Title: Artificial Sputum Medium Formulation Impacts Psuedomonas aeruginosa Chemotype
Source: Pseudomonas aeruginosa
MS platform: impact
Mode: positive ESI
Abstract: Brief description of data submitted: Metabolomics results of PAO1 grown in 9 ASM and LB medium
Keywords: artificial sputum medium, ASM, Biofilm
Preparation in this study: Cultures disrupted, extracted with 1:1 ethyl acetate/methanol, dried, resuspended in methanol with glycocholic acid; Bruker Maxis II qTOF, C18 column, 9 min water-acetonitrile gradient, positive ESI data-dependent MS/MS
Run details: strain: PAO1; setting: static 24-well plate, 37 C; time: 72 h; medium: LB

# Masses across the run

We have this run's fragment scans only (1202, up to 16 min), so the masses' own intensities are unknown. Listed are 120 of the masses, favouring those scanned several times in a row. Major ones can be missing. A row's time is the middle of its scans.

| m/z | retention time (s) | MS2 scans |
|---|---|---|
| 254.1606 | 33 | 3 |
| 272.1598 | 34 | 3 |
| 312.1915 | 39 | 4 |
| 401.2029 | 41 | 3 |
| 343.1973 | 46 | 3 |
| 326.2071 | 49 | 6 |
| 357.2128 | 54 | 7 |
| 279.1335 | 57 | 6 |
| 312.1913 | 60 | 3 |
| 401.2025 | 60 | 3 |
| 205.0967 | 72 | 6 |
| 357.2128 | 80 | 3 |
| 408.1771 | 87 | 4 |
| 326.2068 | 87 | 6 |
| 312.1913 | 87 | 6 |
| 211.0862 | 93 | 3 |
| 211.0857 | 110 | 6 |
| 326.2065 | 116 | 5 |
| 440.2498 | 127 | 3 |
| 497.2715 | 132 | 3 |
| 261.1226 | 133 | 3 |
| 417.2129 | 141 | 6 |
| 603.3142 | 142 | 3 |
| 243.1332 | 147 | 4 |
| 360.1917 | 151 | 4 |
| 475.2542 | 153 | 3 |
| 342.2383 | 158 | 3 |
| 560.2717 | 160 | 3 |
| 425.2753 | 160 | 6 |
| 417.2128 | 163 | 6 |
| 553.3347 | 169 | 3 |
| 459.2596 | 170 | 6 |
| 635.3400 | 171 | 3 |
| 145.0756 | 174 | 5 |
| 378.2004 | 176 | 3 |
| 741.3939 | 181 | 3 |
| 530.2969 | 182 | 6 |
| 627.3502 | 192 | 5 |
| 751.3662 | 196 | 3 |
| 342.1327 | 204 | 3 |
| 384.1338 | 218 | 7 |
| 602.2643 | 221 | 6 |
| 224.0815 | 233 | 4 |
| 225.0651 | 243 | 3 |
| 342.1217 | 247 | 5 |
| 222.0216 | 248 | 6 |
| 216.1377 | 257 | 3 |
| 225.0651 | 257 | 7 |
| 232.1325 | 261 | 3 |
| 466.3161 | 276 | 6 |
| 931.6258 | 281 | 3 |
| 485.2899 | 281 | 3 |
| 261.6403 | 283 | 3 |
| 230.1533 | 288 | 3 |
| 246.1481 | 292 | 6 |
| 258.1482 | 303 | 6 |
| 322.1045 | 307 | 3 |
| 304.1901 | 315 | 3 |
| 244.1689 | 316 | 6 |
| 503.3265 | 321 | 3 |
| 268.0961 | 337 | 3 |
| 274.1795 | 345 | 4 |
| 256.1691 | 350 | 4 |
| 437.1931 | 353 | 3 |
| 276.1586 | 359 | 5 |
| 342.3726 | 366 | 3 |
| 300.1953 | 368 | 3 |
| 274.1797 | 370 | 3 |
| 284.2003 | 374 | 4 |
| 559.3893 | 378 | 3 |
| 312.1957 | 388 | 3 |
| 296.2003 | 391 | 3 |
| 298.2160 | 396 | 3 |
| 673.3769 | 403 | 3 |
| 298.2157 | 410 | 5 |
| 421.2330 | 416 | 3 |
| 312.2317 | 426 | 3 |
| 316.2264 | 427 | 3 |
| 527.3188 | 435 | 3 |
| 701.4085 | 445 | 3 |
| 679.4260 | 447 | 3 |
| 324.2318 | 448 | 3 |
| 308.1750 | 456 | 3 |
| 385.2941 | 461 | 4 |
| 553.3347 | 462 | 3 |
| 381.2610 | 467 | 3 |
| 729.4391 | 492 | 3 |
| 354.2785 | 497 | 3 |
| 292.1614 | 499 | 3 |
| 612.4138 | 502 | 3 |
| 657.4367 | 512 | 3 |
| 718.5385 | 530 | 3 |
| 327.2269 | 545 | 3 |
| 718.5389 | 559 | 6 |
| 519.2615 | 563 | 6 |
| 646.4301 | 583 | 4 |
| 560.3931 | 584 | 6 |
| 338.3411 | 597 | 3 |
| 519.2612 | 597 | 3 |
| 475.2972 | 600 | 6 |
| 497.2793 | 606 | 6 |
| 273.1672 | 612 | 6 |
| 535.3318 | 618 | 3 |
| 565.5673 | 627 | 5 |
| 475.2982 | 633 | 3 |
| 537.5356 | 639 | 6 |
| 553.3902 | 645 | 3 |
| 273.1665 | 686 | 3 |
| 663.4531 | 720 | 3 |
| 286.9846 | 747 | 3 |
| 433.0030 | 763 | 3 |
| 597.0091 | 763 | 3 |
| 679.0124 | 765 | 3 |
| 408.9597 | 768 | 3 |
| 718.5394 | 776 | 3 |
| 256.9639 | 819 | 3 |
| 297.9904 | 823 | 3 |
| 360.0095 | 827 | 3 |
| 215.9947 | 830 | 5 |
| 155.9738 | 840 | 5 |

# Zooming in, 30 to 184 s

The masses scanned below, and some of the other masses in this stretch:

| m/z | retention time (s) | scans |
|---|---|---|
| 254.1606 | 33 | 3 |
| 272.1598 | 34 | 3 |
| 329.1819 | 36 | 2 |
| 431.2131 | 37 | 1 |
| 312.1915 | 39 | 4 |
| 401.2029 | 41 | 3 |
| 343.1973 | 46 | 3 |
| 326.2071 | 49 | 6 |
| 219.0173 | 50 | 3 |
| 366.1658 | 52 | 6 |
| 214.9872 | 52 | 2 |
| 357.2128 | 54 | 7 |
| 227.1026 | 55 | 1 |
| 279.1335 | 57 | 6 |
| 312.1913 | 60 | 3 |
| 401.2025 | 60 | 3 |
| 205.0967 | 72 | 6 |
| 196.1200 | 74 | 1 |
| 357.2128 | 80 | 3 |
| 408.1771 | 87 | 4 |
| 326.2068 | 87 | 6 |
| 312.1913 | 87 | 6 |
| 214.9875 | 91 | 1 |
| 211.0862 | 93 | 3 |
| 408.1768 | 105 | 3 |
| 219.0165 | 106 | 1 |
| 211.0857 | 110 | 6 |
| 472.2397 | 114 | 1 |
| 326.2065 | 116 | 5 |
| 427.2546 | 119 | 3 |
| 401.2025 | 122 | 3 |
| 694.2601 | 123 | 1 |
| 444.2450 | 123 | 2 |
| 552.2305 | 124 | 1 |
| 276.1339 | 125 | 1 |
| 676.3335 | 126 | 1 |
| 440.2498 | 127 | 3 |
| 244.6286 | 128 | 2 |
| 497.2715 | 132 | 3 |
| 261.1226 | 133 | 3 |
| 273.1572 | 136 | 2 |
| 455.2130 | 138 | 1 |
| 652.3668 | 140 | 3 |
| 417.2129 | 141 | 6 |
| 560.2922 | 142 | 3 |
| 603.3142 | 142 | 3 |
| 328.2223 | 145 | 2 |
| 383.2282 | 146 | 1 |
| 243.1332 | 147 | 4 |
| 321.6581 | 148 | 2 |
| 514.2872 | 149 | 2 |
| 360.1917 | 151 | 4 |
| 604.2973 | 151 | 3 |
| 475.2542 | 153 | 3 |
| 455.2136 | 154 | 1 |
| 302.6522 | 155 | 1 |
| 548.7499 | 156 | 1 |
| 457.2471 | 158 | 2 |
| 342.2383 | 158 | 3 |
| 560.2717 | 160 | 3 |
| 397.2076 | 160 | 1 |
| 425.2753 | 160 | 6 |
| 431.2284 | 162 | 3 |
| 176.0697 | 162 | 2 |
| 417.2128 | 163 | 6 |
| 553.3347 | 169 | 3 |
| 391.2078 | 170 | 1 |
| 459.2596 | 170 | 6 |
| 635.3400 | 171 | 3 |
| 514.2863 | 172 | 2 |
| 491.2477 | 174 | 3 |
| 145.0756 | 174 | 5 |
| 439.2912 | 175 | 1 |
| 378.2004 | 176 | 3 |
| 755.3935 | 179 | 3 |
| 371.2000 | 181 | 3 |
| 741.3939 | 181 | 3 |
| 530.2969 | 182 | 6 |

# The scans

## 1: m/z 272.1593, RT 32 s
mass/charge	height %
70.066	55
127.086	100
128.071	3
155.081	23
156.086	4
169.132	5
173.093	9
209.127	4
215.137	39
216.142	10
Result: Likely formula C12H21N3O4 ([M+H]+, ion C12H22N3O4+). A better scan would help confirm this. Estimated probability 0.77.
Peak formulas, by exact mass: 70.066 = C4H8N+; 127.086 = C6H11N2O+; 155.081 = C7H11N2O2+
Possible structures for C12H21N3O4 [M+H]+ (probability): Gly-Pro-Val, CC(C)C(NC(=O)C1CCCN1C(=O)CN)C(=O)O, p=16%; CCOC(=O)C(C)NC(=O)C1CCCN1C(=O)CN (in silico), p=4%; something else, p=80%

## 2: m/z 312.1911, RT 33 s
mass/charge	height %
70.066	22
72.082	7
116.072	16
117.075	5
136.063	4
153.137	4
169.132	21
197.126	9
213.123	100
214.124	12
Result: [M+H]+ of C15H25N3O4; a weak lead is Val-pro-pro, CC(C)C(N)C(=O)N1CCCC1C(=O)N1CCCC1C(=O)O or something close to it. A better scan would help confirm this. Estimated probability 0.69.
Peak formulas, by exact mass: 213.123 = C10H17N2O3+ (C5H9NO lost)
Possible structures for C15H25N3O4 [M+H]+ (probability): Val-pro-pro, CC(C)C(N)C(=O)N1CCCC1C(=O)N1CCCC1C(=O)O, p=40%; CCCC(N)C(=O)N1CCCC1C(=O)N1CCCC1C(=O)O (in silico), p=4%; something else, p=56%

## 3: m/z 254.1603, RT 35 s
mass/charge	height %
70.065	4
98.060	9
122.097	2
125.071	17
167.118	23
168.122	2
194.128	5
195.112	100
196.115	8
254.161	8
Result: [M+H]+ of C11H19N5O2; a weak lead is Verpacamide A, NC(N)=NCCCC1NC(=O)C2CCCN2C1=O or something close to it. Estimated probability 0.59. Class: Carboxylic acids and derivatives.
Peak formulas, by exact mass: 70.065 = C4H8N+; 98.060 = C5H8NO+; 125.071 = C6H9N2O+; 167.118 = C9H15N2O+ (C2H5N3O lost); 194.128 = C10H16N3O+ (CH4N2O lost); 195.112 = C10H15N2O2+ (CH5N3 lost); 254.161 = precursor

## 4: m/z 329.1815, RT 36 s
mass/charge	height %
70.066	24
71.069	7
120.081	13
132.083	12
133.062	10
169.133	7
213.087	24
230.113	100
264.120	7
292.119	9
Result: [M+H]+ of C14H24N4O5; a weak lead is Val-Pro-Asn, CC(C)C(N)C(=O)N1CCCC1C(=O)NC(CC(N)=O)C(=O)O or something close to it. Estimated probability 0.51.
Peak formulas, by exact mass: 70.066 = C4H8N+; 120.081 = C8H10N+; 169.133 = C9H17N2O+; 213.087 = C9H13N2O4+; 230.113 = C9H16N3O4+ (C5H9NO lost)
Possible structures for C14H24N4O5 [M+H]+ (probability): Val-Pro-Asn, CC(C)C(N)C(=O)N1CCCC1C(=O)NC(CC(N)=O)C(=O)O, p=39%; something else, p=61%

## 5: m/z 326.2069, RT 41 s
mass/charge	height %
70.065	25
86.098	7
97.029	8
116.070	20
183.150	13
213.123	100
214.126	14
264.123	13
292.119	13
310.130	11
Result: Likely formula C16H27N3O4 ([M+H]+, ion C16H28N3O4+). A better scan would help confirm this. Estimated probability 0.79.
Peak formulas, by exact mass: 70.065 = C4H8N+; 116.070 = C5H10NO2+; 213.123 = C10H17N2O3+
Possible structures for C16H27N3O4 [M+H]+ (probability): Ile-Pro-Pro, CCC(C)C(N)C(=O)N1CCCC1C(=O)N1CCCC1C(=O)O, p=32%; Leu-Pro-Pro, CC(C)CC(N)C(=O)N1CCCC1C(=O)N1CCCC1C(=O)O, p=27%; something else, p=41%

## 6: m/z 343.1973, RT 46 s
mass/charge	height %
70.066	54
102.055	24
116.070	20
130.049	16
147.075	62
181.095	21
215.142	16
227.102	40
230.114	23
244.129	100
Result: Likely formula C15H26N4O5 ([M+H]+, ion C15H27N4O5+). Estimated probability 0.88.
Peak formulas, by exact mass: 102.055 = C4H8NO2+; 116.070 = C5H10NO2+; 130.049 = C5H8NO3+; 215.142 = C13H17N3+•; 227.102 = C10H15N2O4+; 244.129 = C10H18N3O4+ (C5H9NO lost)
Possible structures for C15H26N4O5 [M+H]+ (probability): Val-Pro-Gln, CC(C)C(N)C(=O)N1CCCC1C(=O)NC(CCC(N)=O)C(=O)O, p=48%; something else, p=52%

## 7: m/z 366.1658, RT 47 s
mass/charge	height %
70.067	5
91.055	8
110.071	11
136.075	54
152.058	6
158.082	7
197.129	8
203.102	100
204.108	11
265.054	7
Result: Tentative composition C17H24N3O6+. Estimated probability 0.54.
Peak formulas, by exact mass: 110.071 = C5H8N3+; 136.075 = C8H10NO+; 158.082 = C7H12NO3+; 203.102 = C8H15N2O4+

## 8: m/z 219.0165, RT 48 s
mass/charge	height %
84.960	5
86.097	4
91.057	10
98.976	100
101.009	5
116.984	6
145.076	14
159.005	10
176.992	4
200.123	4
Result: Reads as inorganic or metal-containing ion. Estimated probability 0.80.

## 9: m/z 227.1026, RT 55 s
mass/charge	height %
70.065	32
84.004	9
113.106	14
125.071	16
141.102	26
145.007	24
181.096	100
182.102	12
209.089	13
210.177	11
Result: Tentative composition C10H15N2O4+.

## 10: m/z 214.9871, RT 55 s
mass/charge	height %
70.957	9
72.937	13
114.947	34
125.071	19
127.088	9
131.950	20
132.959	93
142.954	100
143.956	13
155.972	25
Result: Reads as inorganic or metal-containing ion. Estimated probability 0.80.

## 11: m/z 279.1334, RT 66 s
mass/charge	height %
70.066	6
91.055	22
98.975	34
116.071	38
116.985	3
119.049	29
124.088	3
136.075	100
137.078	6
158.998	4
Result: [M+H]+ of C14H18N2O4; a weak lead is tyrosyl-proline, NC(Cc1ccc(O)cc1)C(=O)N1CCCC1C(=O)O or something close to it. Estimated probability 0.68.
Peak formulas, by exact mass: 91.055 = C7H7+; 116.071 = C5H10NO2+; 119.049 = C8H7O+; 136.075 = C8H10NO+

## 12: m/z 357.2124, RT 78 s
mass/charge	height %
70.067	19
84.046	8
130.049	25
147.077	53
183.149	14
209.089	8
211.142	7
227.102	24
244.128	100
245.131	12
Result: [M+H]+ of C16H28N4O5; a weak lead is Ile-Pro-Gln, CCC(C)C(N)C(=O)N1CCCC1C(=O)NC(CCC(N)=O)C(=O)O or something close to it. Estimated probability 0.52.
Peak formulas, by exact mass: 130.049 = C5H8NO3+; 147.077 = C5H11N2O3+; 183.149 = C10H19N2O+; 227.102 = C10H15N2O4+; 244.128 = C10H18N3O4+
Possible structures for C16H28N4O5 [M+H]+ (probability): Ile-Pro-Gln, CCC(C)C(N)C(=O)N1CCCC1C(=O)NC(CCC(N)=O)C(=O)O, p=38%; Leu-Pro-Gln, CC(C)CC(N)C(=O)N1CCCC1C(=O)NC(CCC(N)=O)C(=O)O, p=20%; something else, p=42%

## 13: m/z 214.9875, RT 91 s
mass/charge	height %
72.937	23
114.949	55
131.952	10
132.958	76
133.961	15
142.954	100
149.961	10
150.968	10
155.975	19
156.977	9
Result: Reads as inorganic or metal-containing ion. Estimated probability 0.80.

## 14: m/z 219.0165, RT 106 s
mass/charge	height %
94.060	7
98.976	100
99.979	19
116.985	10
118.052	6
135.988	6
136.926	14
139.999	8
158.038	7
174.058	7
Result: Reads as inorganic or metal-containing ion. Estimated probability 0.80.

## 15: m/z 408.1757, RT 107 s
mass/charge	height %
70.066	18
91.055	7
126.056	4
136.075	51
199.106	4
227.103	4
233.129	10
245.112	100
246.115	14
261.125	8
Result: [M+H]+ of C19H25N3O7; probably Tyr-Pro-Glu, NC(Cc1ccc(O)cc1)C(=O)N1CCCC1C(=O)NC(CCC(=O)O)C(=O)O or a near isomer. Estimated probability 0.74. Class: Polypeptides.
Peak formulas, by exact mass: 91.055 = C7H7+; 136.075 = C8H10NO+; 227.103 = C10H15N2O4+; 233.129 = C13H17N2O2+; 245.112 = C10H17N2O5+

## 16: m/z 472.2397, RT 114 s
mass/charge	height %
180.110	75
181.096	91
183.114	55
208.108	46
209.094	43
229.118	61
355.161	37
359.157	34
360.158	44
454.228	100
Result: Likely formula C20H33N5O8 ([M+H]+, ion C20H34N5O8+). Estimated probability 0.74.
Peak formulas, by exact mass: 181.096 = C9H13N2O2+; 208.108 = C10H14N3O2+; 209.094 = C13H11N3+•; 229.118 = C10H17N2O4+; 355.161 = C15H23N4O6+; 454.228 = C20H32N5O7+ (H2O lost)
Possible structures for C20H33N5O8 [M+H]+ (probability): CC(C)C(NC(=O)C(CCC(=O)O)NC(=O)C1CCCN1C(=O)C(N)CCC(N)=O)C(=O)O (in silico), p=15%; something else, p=85%

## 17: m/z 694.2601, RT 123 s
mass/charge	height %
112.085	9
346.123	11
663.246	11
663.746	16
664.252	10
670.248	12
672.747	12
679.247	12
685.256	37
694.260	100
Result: Losses from the precursor: CH2O to 664.252.

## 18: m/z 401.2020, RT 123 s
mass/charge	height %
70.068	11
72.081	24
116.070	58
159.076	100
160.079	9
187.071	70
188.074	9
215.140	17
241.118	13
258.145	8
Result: Likely formula C17H28N4O7 ([M+H]+, ion C17H29N4O7+). Estimated probability 0.81.
Peak formulas, by exact mass: 72.081 = C4H10N+; 116.070 = C5H10NO2+; 159.076 = C6H11N2O3+; 187.071 = C7H11N2O4+; 241.118 = C11H17N2O4+; 258.145 = C11H20N3O4+

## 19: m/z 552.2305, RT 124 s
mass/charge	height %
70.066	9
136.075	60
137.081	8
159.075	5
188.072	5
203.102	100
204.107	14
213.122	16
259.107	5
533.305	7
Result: [M+H]+ of C24H33N5O10; a weak lead is CC(NC(=O)C(N)CC(=O)O)C(=O)NC(Cc1ccc(O)cc1)C(=O)N1CCCC1C(=O)NC(CO)C(=O)O or something close to it. Estimated probability 0.51. Class: Polypeptides.
Peak formulas, by exact mass: 70.066 = C4H8N+; 136.075 = C8H10NO+; 203.102 = C8H15N2O4+; 213.122 = C10H17N2O3+; 259.107 = C14H15N2O3+

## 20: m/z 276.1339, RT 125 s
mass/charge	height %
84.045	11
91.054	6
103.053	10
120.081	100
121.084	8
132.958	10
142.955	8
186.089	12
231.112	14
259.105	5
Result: Likely formula C14H17N3O3 ([M+H]+, ion C14H18N3O3+). A better scan would help confirm this. Estimated probability 0.73.
Peak formulas, by exact mass: 84.045 = C4H6NO+; 91.054 = C7H7+; 103.053 = C8H7+; 120.081 = C8H10N+; 231.112 = C13H15N2O2+ (CH3NO lost)

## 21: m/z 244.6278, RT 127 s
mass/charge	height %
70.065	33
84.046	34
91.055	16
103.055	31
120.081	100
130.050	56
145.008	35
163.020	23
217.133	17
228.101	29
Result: Unknown.

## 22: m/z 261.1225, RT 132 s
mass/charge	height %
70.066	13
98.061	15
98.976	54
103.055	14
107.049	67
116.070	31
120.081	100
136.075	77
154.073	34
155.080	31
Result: [M+H]+ of C14H16N2O3; probably cyclo(tyrosyl-prolyl), O=C1NC(Cc2ccc(O)cc2)C(=O)N2CCCC12 or a near isomer. Estimated probability 0.87. Class: Carboxylic acids and derivatives.
Peak formulas, by exact mass: 98.061 = C5H8NO+; 103.055 = C8H7+; 107.049 = C7H7O+; 116.070 = C5H10NO2+; 120.081 = C8H10N+; 136.075 = C8H10NO+; 154.073 = C7H10N2O2+•; 155.080 = C7H11N2O2+

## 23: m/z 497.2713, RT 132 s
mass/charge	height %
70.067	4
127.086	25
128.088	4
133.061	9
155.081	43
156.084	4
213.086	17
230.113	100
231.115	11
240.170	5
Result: [M+H]+ of C22H36N6O7; a weak lead is CCC(C)C(NC(=O)C1CCCN1C(=O)CN)C(=O)N1CCCC1C(=O)NC(CC(N)=O)C(=O)O or something close to it. Estimated probability 0.52.
Peak formulas, by exact mass: 127.086 = C6H11N2O+; 133.061 = C4H9N2O3+; 155.081 = C7H11N2O2+; 213.086 = C9H13N2O4+; 230.113 = C9H16N3O4+; 240.170 = C12H22N3O2+

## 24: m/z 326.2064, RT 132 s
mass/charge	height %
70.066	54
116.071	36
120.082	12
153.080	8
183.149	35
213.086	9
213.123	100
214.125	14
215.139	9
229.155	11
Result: [M+H]+ of C16H27N3O4; a weak lead is Ile-Pro-Pro, CCC(C)C(N)C(=O)N1CCCC1C(=O)N1CCCC1C(=O)O or something close to it. Estimated probability 0.50. Class: Polypeptides.
Peak formulas, by exact mass: 70.066 = C4H8N+; 183.149 = C10H19N2O+; 213.086 = C9H13N2O4+; 213.123 = C10H17N2O3+; 215.139 = C10H19N2O3+
Possible structures for C16H27N3O4 [M+H]+ (probability): Ile-Pro-Pro, CCC(C)C(N)C(=O)N1CCCC1C(=O)N1CCCC1C(=O)O, p=17%; Leu-Pro-Pro, CC(C)CC(N)C(=O)N1CCCC1C(=O)N1CCCC1C(=O)O, p=15%; something else, p=68%

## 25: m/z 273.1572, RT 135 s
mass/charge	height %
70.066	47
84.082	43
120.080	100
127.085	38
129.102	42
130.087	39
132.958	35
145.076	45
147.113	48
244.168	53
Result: By mass alone: 147.113 C6H15N2O2+, 130.087 C6H12NO2+, 129.102 C6H13N2O+, 120.080 C8H10N+.

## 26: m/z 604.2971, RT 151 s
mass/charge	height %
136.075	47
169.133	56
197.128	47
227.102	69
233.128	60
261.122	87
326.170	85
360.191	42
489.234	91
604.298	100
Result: [M+H]+ of C29H41N5O9; probably beta-casochemotide-1, CC(C)C(NC(=O)C1CCCN1C(=O)C(N)Cc1ccc(O)cc1)C(=O)NC(CCC(=O)O)C(=O)N1CCCC1C(=O)O or a near isomer. Estimated probability 0.74. Class: Polypeptides.
Peak formulas, by exact mass: 136.075 = C8H10NO+; 169.133 = C9H17N2O+; 197.128 = C10H17N2O2+; 227.102 = C10H15N2O4+; 233.128 = C13H17N2O2+; 261.122 = C14H17N2O3+; 326.170 = C15H24N3O5+; 360.191 = C19H26N3O4+; 489.234 = C24H33N4O7+; 604.298 = precursor

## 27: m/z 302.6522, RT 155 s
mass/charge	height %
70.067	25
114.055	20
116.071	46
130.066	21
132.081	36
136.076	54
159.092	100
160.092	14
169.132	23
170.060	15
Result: No annotation.

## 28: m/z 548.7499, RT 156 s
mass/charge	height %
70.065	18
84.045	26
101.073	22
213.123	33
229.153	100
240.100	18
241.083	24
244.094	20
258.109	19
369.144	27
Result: By mass alone: 84.045 C4H6NO+, 70.065 C4H8N+.

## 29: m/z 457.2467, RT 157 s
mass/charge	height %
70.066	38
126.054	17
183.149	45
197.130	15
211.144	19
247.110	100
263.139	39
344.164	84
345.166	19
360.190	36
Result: Likely formula C21H36N4O5S ([M+H]+, ion C21H37N4O5S+). Estimated probability 0.77.
Peak formulas, by exact mass: 126.054 = C6H8NO2+; 183.149 = C10H19N2O+; 211.144 = C11H19N2O2+; 263.139 = C14H19N2O3+; 344.164 = C15H26N3O4S+; 360.190 = C19H26N3O4+
Possible structures for C21H36N4O5S [M+H]+ (probability): CCC(C)C(N)C(=O)N1CCCC1C(=O)N1CCCC1C(=O)NC(CCSC)C(=O)O (in silico), p=9%; CSCCC(NC(=O)C1CCCN1C(=O)C1CCCN1C(=O)C(N)CC(C)C)C(=O)O (in silico), p=5%; something else, p=86%

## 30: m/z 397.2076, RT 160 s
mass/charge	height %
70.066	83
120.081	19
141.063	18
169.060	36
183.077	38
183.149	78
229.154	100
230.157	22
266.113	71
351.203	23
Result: Likely formula C18H28N4O6 ([M+H]+, ion C18H29N4O6+). Estimated probability 0.90. Class: Polypeptides.
Peak formulas, by exact mass: 70.066 = C4H8N+; 120.081 = C8H10N+; 169.060 = C7H9N2O3+; 183.077 = C8H11N2O3+; 183.149 = C10H19N2O+; 229.154 = C11H21N2O3+; 266.113 = C12H16N3O4+; 351.203 = C17H27N4O4+ (CH2O2 lost)
Possible structures for C18H28N4O6 [M+H]+ (probability): CCC(C)C(NC(=O)C1CCCN1C(=O)CNC(=O)C1CCC(=O)N1)C(=O)O (in silico), p=8%; CC(C)CC(NC(=O)C1CCCN1C(=O)CNC(=O)C1CCC(=O)N1)C(=O)O (in silico), p=4%; something else, p=88%

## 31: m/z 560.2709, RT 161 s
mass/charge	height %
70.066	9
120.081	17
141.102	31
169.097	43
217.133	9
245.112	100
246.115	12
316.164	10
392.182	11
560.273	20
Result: [M+H]+ of C27H37N5O8; probably CC(N)C(=O)N1CCCC1C(=O)NC(Cc1ccccc1)C(=O)N1CCCC1C(=O)NC(CCC(=O)O)C(=O)O or a near isomer. Estimated probability 0.78. Class: Polypeptides.
Peak formulas, by exact mass: 70.066 = C4H8N+; 120.081 = C8H10N+; 141.102 = C7H13N2O+; 169.097 = C8H13N2O2+; 217.133 = C13H17N2O+; 245.112 = C10H17N2O5+; 316.164 = C17H22N3O3+; 560.273 = precursor

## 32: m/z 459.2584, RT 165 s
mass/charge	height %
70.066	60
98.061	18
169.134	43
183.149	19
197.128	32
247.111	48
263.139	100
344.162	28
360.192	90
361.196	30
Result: Likely formula C24H34N4O5 ([M+H]+, ion C24H35N4O5+). Estimated probability 0.92. Class: Polypeptides. A better scan would help confirm this.
Peak formulas, by exact mass: 70.066 = C4H8N+; 98.061 = C5H8NO+; 169.134 = C9H17N2O+; 183.149 = C10H19N2O+; 197.128 = C10H17N2O2+; 247.111 = C18H15O+; 263.139 = C14H19N2O3+; 360.192 = C19H26N3O4+ (C5H9NO lost)
Possible structures for C24H34N4O5 [M+H]+ (probability): CC(C)C(N)C(=O)N1CCCC1C(=O)N1CCCC1C(=O)NC(Cc1ccccc1)C(=O)O (in silico), p=20%; something else, p=80%

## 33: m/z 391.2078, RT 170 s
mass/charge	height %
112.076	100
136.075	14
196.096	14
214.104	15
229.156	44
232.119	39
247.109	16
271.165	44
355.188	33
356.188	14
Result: Tentative composition C17H31N2O8+. A better scan would help confirm this.

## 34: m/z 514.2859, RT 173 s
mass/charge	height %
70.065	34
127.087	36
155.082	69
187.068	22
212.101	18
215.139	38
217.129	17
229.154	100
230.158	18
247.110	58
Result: Likely formula C23H39N5O8 ([M+H]+, ion C23H40N5O8+). A better scan would help confirm this. Estimated probability 0.89.
Peak formulas, by exact mass: 70.065 = C4H8N+; 127.087 = C6H11N2O+; 155.082 = C7H11N2O2+; 215.139 = C10H19N2O3+; 217.129 = C8H17N4O3+; 229.154 = C11H21N2O3+; 247.110 = C18H15O+

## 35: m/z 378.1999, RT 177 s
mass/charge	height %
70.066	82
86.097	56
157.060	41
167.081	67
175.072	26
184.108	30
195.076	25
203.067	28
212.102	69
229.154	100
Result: Reads as magnesium adduct ion (MgC18H30N2O5+). Estimated probability 0.60.

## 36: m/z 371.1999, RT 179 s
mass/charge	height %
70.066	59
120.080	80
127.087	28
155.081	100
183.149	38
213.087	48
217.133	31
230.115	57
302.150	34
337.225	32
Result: By mass alone: 120.080 C8H10N+.

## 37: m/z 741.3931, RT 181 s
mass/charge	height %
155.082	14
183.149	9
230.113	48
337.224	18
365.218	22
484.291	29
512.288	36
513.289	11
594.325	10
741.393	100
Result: Likely formula C36H52N8O9 ([M+H]+, ion C36H53N8O9+). Estimated probability 0.86.
Peak formulas, by exact mass: 155.082 = C7H11N2O2+; 183.149 = C10H19N2O+; 230.113 = C9H16N3O4+; 741.393 = precursor
Possible structures for C36H52N8O9 [M+H]+ (probability): CCC(C)C(NC(=O)C1CCCN1C(=O)CNC(=O)C1CCCN1C(=O)C(N)Cc1ccccc1)C(=O)N1CCCC1C(=O)NC(CC(N)=O)C(=O)O, p=47%; something else, p=53%

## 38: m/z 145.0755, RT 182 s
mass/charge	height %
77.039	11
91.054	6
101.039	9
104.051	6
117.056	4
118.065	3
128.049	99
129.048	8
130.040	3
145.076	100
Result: [M+H]+ of C9H8N2; best candidate, uncertain: 4-Aminoquinoline, Nc1ccnc2ccccc12. Estimated probability 0.59. Class: Quinolines and derivatives.
Peak formulas, by exact mass: 77.039 = C6H5+ (C3H4N2 lost); 91.054 = C7H7+ (C2H2N2 lost); 101.039 = C8H5+ (CH4N2 lost); 128.049 = C9H6N+ (NH3 lost); 145.076 = precursor
Possible structures for C9H8N2 [M+H]+ (probability): 4-Aminoquinoline, Nc1ccnc2ccccc12, p=59%; 2-aminoquinoline, Nc1ccc2ccccc2n1, p=15%; something else, p=26%

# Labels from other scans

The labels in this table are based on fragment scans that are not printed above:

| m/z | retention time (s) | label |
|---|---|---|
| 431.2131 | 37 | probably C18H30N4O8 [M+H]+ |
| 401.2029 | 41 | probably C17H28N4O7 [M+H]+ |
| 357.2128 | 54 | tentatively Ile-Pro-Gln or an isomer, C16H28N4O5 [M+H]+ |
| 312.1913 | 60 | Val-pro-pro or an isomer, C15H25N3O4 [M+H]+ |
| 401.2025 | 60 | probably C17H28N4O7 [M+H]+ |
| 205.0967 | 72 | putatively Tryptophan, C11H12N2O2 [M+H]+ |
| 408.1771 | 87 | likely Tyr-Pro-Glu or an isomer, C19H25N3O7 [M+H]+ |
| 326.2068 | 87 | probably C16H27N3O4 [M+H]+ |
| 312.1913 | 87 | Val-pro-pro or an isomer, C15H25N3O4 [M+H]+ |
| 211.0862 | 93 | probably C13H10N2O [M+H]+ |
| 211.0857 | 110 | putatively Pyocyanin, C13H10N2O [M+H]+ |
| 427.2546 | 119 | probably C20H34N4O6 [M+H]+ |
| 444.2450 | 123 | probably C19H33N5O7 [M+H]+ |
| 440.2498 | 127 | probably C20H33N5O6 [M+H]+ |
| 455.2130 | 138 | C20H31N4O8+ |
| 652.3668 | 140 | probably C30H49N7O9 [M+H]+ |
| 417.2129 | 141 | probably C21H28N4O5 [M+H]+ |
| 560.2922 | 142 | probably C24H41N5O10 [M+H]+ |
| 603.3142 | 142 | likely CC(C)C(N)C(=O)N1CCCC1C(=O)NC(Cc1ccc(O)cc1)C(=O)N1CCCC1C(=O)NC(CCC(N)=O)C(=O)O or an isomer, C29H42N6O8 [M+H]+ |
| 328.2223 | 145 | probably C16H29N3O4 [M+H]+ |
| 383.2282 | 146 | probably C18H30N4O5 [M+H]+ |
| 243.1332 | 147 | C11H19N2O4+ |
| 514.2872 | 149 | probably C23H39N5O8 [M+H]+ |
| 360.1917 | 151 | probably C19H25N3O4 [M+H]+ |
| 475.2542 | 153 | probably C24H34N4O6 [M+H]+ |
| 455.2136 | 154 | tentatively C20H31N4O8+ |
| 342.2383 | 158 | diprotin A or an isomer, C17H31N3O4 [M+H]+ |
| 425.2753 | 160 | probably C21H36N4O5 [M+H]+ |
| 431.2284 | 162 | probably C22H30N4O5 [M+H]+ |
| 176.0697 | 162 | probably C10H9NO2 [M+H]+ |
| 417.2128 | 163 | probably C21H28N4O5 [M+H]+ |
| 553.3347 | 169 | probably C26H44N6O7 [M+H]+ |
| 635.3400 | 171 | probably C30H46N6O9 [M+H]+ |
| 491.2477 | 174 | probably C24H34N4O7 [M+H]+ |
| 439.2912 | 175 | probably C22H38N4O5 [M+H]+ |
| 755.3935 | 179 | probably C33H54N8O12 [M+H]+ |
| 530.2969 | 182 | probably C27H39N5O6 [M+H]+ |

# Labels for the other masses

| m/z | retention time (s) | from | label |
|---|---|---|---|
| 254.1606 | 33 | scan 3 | tentatively Verpacamide A or an isomer, C11H19N5O2 [M+H]+ |
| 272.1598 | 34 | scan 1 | probably C12H21N3O4 [M+H]+ |
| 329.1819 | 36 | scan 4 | tentatively Val-Pro-Asn or an isomer, C14H24N4O5 [M+H]+ |
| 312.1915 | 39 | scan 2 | tentatively Val-pro-pro or an isomer, C15H25N3O4 [M+H]+ |
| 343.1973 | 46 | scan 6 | probably C15H26N4O5 [M+H]+ |
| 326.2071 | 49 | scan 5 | probably C16H27N3O4 [M+H]+ |
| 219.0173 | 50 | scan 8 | probably an inorganic or metal-containing ion |
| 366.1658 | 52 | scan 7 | tentatively C17H24N3O6+ |
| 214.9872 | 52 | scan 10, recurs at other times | probably an inorganic or metal-containing ion (perhaps background, or a peak's tail) |
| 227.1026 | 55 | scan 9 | tentatively C10H15N2O4+ |
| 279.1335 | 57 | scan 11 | tentatively tyrosyl-proline or an isomer, C14H18N2O4 [M+H]+ |
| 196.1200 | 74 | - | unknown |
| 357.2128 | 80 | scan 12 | tentatively Ile-Pro-Gln or an isomer, C16H28N4O5 [M+H]+ |
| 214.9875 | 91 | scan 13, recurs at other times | probably an inorganic or metal-containing ion (perhaps background, or a peak's tail) |
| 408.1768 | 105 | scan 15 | likely Tyr-Pro-Glu or an isomer, C19H25N3O7 [M+H]+ |
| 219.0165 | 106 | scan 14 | probably an inorganic or metal-containing ion |
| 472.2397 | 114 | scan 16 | probably C20H33N5O8 [M+H]+ |
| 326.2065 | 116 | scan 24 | tentatively Ile-Pro-Pro or an isomer, C16H27N3O4 [M+H]+ |
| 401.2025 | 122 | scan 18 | probably C17H28N4O7 [M+H]+ |
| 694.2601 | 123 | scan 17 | unknown |
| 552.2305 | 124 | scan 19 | tentatively CC(NC(=O)C(N)CC(=O)O)C(=O)NC(Cc1ccc(O)cc1)C(=O)N1CCCC1C(=O)NC(CO)C(=O)O or an isomer, C24H33N5O10 [M+H]+ |
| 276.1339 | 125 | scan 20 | probably C14H17N3O3 [M+H]+ |
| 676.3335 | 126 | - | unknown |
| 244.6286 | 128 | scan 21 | unknown |
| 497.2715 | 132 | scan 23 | tentatively CCC(C)C(NC(=O)C1CCCN1C(=O)CN)C(=O)N1CCCC1C(=O)NC(CC(N)=O)C(=O)O or an isomer, C22H36N6O7 [M+H]+ |
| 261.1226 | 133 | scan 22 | likely cyclo(tyrosyl-prolyl) or an isomer, C14H16N2O3 [M+H]+ |
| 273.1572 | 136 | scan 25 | unknown |
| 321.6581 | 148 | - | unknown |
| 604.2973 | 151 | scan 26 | likely beta-casochemotide-1 or an isomer, C29H41N5O9 [M+H]+ |
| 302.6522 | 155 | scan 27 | unknown |
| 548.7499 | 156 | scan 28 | unknown |
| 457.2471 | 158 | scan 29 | probably C21H36N4O5S [M+H]+ |
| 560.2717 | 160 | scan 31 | likely CC(N)C(=O)N1CCCC1C(=O)NC(Cc1ccccc1)C(=O)N1CCCC1C(=O)NC(CCC(=O)O)C(=O)O or an isomer, C27H37N5O8 [M+H]+ |
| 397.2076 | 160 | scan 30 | probably C18H28N4O6 [M+H]+ |
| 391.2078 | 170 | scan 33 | tentatively C17H31N2O8+ |
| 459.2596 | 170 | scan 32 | probably C24H34N4O5 [M+H]+ |
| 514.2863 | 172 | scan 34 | probably C23H39N5O8 [M+H]+ |
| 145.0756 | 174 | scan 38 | tentatively 4-Aminoquinoline, C9H8N2 [M+H]+ |
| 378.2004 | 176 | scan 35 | probably a magnesium adduct ion |
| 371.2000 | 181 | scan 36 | unknown |
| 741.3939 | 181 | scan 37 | probably C36H52N8O9 [M+H]+ |